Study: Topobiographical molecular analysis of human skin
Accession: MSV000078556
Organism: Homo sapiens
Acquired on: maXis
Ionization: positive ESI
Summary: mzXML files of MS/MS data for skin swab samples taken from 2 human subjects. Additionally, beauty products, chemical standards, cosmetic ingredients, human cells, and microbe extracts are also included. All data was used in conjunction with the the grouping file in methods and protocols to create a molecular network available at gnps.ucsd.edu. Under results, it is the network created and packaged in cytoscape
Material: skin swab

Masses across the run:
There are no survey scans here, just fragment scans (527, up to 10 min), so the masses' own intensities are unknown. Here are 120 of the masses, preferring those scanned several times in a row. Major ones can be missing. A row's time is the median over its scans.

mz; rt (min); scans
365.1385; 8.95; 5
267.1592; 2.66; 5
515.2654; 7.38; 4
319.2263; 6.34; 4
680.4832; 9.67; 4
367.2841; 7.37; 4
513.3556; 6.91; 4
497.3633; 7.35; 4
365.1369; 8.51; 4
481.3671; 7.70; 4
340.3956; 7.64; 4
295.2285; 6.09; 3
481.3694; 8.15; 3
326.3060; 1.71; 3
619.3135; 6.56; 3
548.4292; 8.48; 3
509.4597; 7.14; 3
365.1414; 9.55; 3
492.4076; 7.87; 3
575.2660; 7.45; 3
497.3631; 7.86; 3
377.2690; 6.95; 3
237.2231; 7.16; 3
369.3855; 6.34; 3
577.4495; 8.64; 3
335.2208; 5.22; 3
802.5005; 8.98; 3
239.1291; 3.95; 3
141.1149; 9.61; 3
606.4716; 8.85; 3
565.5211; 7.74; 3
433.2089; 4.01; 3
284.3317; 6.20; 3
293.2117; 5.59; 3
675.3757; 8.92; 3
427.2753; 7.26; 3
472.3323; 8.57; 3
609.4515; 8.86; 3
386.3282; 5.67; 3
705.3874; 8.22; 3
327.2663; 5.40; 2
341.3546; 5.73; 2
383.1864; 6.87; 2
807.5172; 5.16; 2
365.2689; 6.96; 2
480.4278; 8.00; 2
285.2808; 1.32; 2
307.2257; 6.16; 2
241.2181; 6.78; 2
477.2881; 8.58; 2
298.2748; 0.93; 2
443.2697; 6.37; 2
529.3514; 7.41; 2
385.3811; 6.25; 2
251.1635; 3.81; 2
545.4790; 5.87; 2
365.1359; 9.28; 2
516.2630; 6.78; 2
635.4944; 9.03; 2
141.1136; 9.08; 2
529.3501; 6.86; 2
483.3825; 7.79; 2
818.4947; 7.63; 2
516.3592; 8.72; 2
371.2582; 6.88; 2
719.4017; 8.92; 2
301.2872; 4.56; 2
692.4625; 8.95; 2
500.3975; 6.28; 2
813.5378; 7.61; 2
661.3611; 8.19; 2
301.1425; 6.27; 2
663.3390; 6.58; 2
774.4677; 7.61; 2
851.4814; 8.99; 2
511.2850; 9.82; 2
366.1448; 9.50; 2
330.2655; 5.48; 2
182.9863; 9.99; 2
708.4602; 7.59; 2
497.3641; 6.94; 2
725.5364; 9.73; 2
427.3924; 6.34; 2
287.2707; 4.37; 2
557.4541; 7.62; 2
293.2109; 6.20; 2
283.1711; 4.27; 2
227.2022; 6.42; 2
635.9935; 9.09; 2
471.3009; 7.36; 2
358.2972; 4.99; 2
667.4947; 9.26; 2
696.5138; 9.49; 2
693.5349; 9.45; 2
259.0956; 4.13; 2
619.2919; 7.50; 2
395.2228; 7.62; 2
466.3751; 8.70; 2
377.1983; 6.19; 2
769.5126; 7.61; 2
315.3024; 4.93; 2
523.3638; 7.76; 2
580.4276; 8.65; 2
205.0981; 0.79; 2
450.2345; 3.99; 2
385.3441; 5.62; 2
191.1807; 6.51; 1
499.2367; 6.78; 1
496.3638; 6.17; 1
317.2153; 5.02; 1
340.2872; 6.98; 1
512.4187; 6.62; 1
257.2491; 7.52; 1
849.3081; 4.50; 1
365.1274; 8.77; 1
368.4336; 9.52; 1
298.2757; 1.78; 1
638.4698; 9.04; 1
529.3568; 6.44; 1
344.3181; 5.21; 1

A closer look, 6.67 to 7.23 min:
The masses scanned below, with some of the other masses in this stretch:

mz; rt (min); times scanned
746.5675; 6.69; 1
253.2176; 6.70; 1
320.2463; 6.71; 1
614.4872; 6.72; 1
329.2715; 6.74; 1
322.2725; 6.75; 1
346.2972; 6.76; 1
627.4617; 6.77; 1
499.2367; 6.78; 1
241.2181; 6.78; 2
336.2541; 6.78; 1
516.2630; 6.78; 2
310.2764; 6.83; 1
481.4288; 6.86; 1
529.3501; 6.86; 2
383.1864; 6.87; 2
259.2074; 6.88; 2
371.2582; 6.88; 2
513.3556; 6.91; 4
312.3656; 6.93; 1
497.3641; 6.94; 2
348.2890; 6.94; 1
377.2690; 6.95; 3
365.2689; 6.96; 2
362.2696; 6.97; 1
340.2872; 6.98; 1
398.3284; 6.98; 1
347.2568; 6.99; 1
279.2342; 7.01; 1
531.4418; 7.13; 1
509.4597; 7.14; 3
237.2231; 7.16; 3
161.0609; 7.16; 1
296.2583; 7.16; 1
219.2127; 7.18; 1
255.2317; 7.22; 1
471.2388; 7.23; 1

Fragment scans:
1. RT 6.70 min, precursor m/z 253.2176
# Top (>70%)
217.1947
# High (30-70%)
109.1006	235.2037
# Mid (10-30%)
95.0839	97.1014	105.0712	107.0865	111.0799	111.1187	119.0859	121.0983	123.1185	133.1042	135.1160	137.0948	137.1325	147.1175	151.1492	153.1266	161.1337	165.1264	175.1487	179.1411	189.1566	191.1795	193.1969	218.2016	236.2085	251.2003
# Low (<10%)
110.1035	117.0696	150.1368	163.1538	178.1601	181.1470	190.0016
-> The ion is C16H29O2+. Estimated probability 1.00.
Peak assignments:
235.2037: C16H27O+
217.1947: C16H25+
191.1795: C14H23+
179.1411: C12H19O+
175.1487: C13H19+
165.1264: C11H17O+
153.1266: C10H17O+
137.1325: C10H17+
137.0948: C9H13O+
135.1160: C10H15+
119.0859: C9H11+
117.0696: C9H9+
111.0799: C7H11O+
109.1006: C8H13+
107.0865: C8H11+
105.0712: C8H9+
97.1014: C7H13+
95.0839: C7H11+

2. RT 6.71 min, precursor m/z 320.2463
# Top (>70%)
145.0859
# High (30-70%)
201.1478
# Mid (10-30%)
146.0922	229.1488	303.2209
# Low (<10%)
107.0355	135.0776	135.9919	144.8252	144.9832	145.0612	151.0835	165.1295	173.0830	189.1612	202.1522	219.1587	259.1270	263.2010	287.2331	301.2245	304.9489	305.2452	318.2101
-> Ion C16H34NO5+, likely [M+NH4]+ of C16H30O5; structure open. Estimated probability 0.92.
Peak assignments:
219.1587: C11H23O4+
201.1478: C11H21O3+
189.1612: C14H21+
145.0859: C7H13O3+

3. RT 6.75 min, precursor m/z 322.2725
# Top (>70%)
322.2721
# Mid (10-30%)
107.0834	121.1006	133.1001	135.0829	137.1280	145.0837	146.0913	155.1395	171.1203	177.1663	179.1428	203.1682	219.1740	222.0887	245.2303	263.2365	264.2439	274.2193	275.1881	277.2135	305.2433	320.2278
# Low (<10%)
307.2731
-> Best ion formula, uncertain: C18H37NNaO2+. Another ion of the same compound would help confirm this.

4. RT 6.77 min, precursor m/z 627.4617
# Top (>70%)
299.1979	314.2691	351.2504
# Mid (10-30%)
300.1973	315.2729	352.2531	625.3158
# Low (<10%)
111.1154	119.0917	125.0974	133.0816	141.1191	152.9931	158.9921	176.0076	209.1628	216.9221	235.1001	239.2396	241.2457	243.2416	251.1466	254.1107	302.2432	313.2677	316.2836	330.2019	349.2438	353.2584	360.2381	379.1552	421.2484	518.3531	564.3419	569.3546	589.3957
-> Best ion formula, uncertain: C32H67O11+. A better scan would help confirm this. Some main peaks are unassigned, so the spectrum may be mixed.

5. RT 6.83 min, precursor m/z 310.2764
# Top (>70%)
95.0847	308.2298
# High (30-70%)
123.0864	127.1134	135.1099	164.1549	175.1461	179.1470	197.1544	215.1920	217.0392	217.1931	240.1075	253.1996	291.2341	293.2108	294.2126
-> Best ion formula, uncertain: C19H36NO2+. A better scan would help confirm this. Some main peaks are unassigned, so the spectrum may be mixed.

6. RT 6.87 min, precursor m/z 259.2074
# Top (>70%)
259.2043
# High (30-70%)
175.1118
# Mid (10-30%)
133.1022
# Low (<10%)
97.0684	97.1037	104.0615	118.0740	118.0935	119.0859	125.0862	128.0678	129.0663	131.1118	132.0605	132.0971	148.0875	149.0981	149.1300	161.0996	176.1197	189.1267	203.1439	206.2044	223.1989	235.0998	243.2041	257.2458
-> [M+H]+ of C18H26O; best candidate, uncertain: Tonalide, CC(=O)c1cc2c(cc1C)C(C)(C)C(C)CC2(C)C. Estimated probability 0.58. Likely class: Tetralins.
Peak assignments:
259.2043: C18H27O+ (precursor)
203.1439: C14H19O+
189.1267: C13H17O+
175.1118: C12H15O+
149.1300: C11H17+
133.1022: C10H13+
119.0859: C9H11+
Structure candidates for C18H26O [M+H]+, most likely first:
0.58 Tonalide, CC(=O)c1cc2c(cc1C)C(C)(C)C(C)CC2(C)C
0.05 Versalide, CCc1cc2c(cc1C(C)=O)C(C)(C)CCC2(C)C
0.04 CC(=O)c1cc2c(cc1C)C(C)(C)CC(C)C2(C)C
0.33 something else

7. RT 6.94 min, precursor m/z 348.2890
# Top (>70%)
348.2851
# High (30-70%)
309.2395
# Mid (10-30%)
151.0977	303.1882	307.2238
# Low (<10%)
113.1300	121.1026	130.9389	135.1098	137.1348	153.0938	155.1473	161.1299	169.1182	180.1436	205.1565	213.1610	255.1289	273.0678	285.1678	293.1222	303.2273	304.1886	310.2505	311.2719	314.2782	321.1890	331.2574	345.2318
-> Best ion formula, uncertain: C22H38NO2+.

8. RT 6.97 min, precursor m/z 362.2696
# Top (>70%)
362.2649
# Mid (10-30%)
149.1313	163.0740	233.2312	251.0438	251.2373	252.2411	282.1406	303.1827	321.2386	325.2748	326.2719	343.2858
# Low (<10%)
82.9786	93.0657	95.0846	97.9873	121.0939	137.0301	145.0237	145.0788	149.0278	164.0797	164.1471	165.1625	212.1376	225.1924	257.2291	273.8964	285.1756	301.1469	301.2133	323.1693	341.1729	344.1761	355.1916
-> Best ion formula, uncertain: C22H36NO3+. A better scan would help confirm this.

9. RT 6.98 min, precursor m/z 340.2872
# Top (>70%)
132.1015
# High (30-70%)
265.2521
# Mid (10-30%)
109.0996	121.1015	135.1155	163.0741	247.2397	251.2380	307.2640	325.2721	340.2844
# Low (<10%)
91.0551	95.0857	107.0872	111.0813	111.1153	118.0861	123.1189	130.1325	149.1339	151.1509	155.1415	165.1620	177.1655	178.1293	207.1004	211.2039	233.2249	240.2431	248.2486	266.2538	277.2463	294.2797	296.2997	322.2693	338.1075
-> Ion C20H38NO3+, likely [M+H]+ of C20H37NO3; structure open. Estimated probability 0.70.
Peak assignments:
340.2844: C20H38NO3+ (precursor)
322.2693: C20H36NO2+
294.2797: C19H36NO+
265.2521: C18H33O+
251.2380: C17H31O+
247.2397: C18H31+
233.2249: C17H29+
211.2039: C14H27O+
165.1620: C12H21+
163.0741: C10H11O2+
155.1415: C10H19O+
135.1155: C10H15+
132.1015: C6H14NO2+
121.1015: C9H13+
118.0861: C5H12NO2+
111.1153: C8H15+
111.0813: C7H11O+
109.0996: C8H13+
95.0857: C7H11+
91.0551: C7H7+

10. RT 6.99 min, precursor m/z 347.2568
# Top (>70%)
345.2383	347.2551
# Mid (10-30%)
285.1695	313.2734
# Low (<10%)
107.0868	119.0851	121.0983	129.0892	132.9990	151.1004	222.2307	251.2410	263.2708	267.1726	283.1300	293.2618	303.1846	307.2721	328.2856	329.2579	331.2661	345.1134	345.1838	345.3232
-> Best ion formula, uncertain: C20H36NaO3+. Another ion of the same compound would help confirm this.

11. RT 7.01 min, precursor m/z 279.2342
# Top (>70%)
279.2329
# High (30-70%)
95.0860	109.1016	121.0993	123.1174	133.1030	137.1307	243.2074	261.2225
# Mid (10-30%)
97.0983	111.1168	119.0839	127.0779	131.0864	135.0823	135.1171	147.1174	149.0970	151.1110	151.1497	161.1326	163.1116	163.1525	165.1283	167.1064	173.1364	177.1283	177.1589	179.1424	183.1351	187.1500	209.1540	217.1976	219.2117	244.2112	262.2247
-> The ion is C18H31O2+. Estimated probability 1.00.
Peak assignments:
279.2329: C18H31O2+ (precursor)
261.2225: C18H29O+
243.2074: C18H27+
219.2117: C16H27+
209.1540: C13H21O2+
183.1351: C11H19O2+
179.1424: C12H19O+
177.1283: C12H17O+
167.1064: C10H15O2+
165.1283: C11H17O+
163.1116: C11H15O+
161.1326: C12H17+
151.1110: C10H15O+
149.0970: C10H13O+
147.1174: C11H15+
137.1307: C10H17+
135.1171: C10H15+
131.0864: C10H11+
123.1174: C9H15+
121.0993: C9H13+
119.0839: C9H11+
111.1168: C8H15+
109.1016: C8H13+
95.0860: C7H11+

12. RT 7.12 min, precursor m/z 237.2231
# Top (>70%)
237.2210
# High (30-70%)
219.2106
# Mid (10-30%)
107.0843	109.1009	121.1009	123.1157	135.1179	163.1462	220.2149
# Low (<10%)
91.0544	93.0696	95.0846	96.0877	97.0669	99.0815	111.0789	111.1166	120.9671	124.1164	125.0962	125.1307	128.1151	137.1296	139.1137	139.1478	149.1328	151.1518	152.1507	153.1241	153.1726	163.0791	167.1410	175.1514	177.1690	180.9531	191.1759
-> The ion is C16H29O+. Estimated probability 1.00.
Peak assignments:
237.2210: C16H29O+ (precursor)
219.2106: C16H27+
167.1410: C11H19O+
163.1462: C12H19+
149.1328: C11H17+
139.1478: C10H19+
135.1179: C10H15+
125.1307: C9H17+
125.0962: C8H13O+
123.1157: C9H15+
121.1009: C9H13+
111.1166: C8H15+
111.0789: C7H11O+
109.1009: C8H13+
107.0843: C8H11+
99.0815: C6H11O+
95.0846: C7H11+
93.0696: C7H9+
91.0544: C7H7+

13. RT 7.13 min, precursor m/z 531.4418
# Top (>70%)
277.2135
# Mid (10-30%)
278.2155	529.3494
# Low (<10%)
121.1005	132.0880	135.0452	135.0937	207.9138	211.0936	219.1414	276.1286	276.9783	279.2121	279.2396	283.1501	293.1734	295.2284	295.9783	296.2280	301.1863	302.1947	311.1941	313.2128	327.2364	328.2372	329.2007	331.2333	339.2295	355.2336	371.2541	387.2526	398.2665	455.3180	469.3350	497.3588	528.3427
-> Best ion formula, uncertain: C32H60NaO4+. Another ion of the same compound would help confirm this. Estimated probability 0.67.

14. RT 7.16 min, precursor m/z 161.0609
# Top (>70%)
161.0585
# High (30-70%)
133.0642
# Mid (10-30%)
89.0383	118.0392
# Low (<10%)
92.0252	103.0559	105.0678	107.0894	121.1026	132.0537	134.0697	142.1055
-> Ion C10H9O2+, likely [M+H-H2O]+ of C10H10O3; structure open. Estimated probability 0.77.
Peak assignments:
161.0585: C10H9O2+ (precursor)
133.0642: C9H9O+
105.0678: C8H9+
89.0383: C7H5+
Structure candidates for C10H10O3 [M+H-H2O]+, most likely first:
0.10 3-Methoxycinnamic acid, COc1cccc(C=CC(=O)O)c1
0.90 something else

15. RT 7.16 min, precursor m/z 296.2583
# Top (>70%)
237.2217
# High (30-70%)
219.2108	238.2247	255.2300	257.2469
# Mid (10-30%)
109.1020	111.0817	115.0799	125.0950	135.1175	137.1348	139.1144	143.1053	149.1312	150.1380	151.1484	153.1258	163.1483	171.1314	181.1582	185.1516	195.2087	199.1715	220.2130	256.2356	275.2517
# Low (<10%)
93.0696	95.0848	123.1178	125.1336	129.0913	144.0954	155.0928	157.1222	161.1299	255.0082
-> The ion is C18H34NO2+. Another ion of the same compound would help confirm this. Estimated probability 0.93.
Peak assignments:
257.2469: C16H33O2+
255.2300: C16H31O2+
237.2217: C16H29O+
219.2108: C16H27+
195.2087: C14H27+
185.1516: C11H21O2+
181.1582: C12H21O+
163.1483: C12H19+
161.1299: C12H17+
157.1222: C9H17O2+
153.1258: C10H17O+
151.1484: C11H19+
149.1312: C11H17+
143.1053: C8H15O2+
135.1175: C10H15+
129.0913: C7H13O2+
125.1336: C9H17+
125.0950: C8H13O+
123.1178: C9H15+
111.0817: C7H11O+
109.1020: C8H13+
95.0848: C7H11+
93.0696: C7H9+

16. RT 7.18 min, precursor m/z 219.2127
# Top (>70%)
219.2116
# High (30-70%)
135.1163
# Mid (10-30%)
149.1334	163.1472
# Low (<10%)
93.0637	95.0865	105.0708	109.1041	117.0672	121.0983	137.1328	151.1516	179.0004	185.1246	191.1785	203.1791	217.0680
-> Best ion formula, uncertain: C16H27+. Estimated probability 0.79.
Peak assignments:
219.2116: C16H27+ (precursor)
203.1791: C15H23+
191.1785: C14H23+
163.1472: C12H19+
149.1334: C11H17+
137.1328: C10H17+
135.1163: C10H15+
105.0708: C8H9+
95.0865: C7H11+

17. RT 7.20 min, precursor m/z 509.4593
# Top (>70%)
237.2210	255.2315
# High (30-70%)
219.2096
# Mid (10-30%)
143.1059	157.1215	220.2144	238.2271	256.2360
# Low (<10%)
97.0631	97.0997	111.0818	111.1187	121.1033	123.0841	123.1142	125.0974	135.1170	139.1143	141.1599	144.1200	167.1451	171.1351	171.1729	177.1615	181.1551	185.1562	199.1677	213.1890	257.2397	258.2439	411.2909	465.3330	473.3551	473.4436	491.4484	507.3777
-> The ion is C32H61O4+. Estimated probability 0.98.
Peak assignments:
491.4484: C32H59O3+
255.2315: C16H31O2+
237.2210: C16H29O+
219.2096: C16H27+
199.1677: C12H23O2+
177.1615: C13H21+
171.1729: C11H23O+
171.1351: C10H19O2+
157.1215: C9H17O2+
143.1059: C8H15O2+
135.1170: C10H15+
97.0997: C7H13+
97.0631: C6H9O+

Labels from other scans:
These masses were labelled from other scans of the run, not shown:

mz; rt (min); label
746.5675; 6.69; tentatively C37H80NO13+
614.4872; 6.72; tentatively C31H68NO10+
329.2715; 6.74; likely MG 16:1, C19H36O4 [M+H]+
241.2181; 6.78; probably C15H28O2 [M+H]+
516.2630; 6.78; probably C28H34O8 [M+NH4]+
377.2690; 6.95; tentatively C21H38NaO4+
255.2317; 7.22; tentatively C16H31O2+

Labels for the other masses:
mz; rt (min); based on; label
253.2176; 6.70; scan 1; C16H29O2+
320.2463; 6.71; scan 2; probably C16H30O5 [M+NH4]+
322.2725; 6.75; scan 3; tentatively C18H37NNaO2+
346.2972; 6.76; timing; probably [M+NH4]+ of the molecule that gives 329.2715 (likely MG 16:1)
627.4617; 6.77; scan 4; tentatively C32H67O11+ (the spectrum may be mixed)
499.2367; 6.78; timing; probably [M+H]+ of the molecule that gives 516.2630 (C28H34O8)
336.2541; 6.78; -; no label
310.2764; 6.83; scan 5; tentatively C19H36NO2+ (the spectrum may be mixed)
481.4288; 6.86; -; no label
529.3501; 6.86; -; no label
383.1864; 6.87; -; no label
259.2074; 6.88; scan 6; tentatively Tonalide, C18H26O [M+H]+
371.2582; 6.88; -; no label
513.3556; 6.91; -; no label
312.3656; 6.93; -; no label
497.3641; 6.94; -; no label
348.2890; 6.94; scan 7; tentatively C22H38NO2+
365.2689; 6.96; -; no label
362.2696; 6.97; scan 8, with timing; tentatively C22H36NO3+, though it may just be [M+Na]+ of the molecule that gives 340.2872 (C20H37NO3)
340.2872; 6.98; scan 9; probably C20H37NO3 [M+H]+
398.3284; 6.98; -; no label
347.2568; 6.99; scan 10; tentatively C20H36NaO3+
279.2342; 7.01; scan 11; C18H31O2+
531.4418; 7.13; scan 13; tentatively C32H60NaO4+
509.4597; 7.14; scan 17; C32H61O4+
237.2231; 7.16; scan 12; C16H29O+
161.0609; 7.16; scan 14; probably C10H10O3 [M+H-H2O]+
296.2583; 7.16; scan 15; probably C18H34NO2+
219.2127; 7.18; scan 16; tentatively C16H27+
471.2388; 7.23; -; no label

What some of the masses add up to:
- At 6.74 min, 2 masses probably come from one molecule, likely MG 16:1 (C19H36O4): 329.2715 [M+H]+ and 346.2972 [M+NH4]+.
- At 6.78 min, 2 masses probably come from one molecule, C28H34O8: 516.2630 [M+NH4]+ and 499.2367 [M+H]+.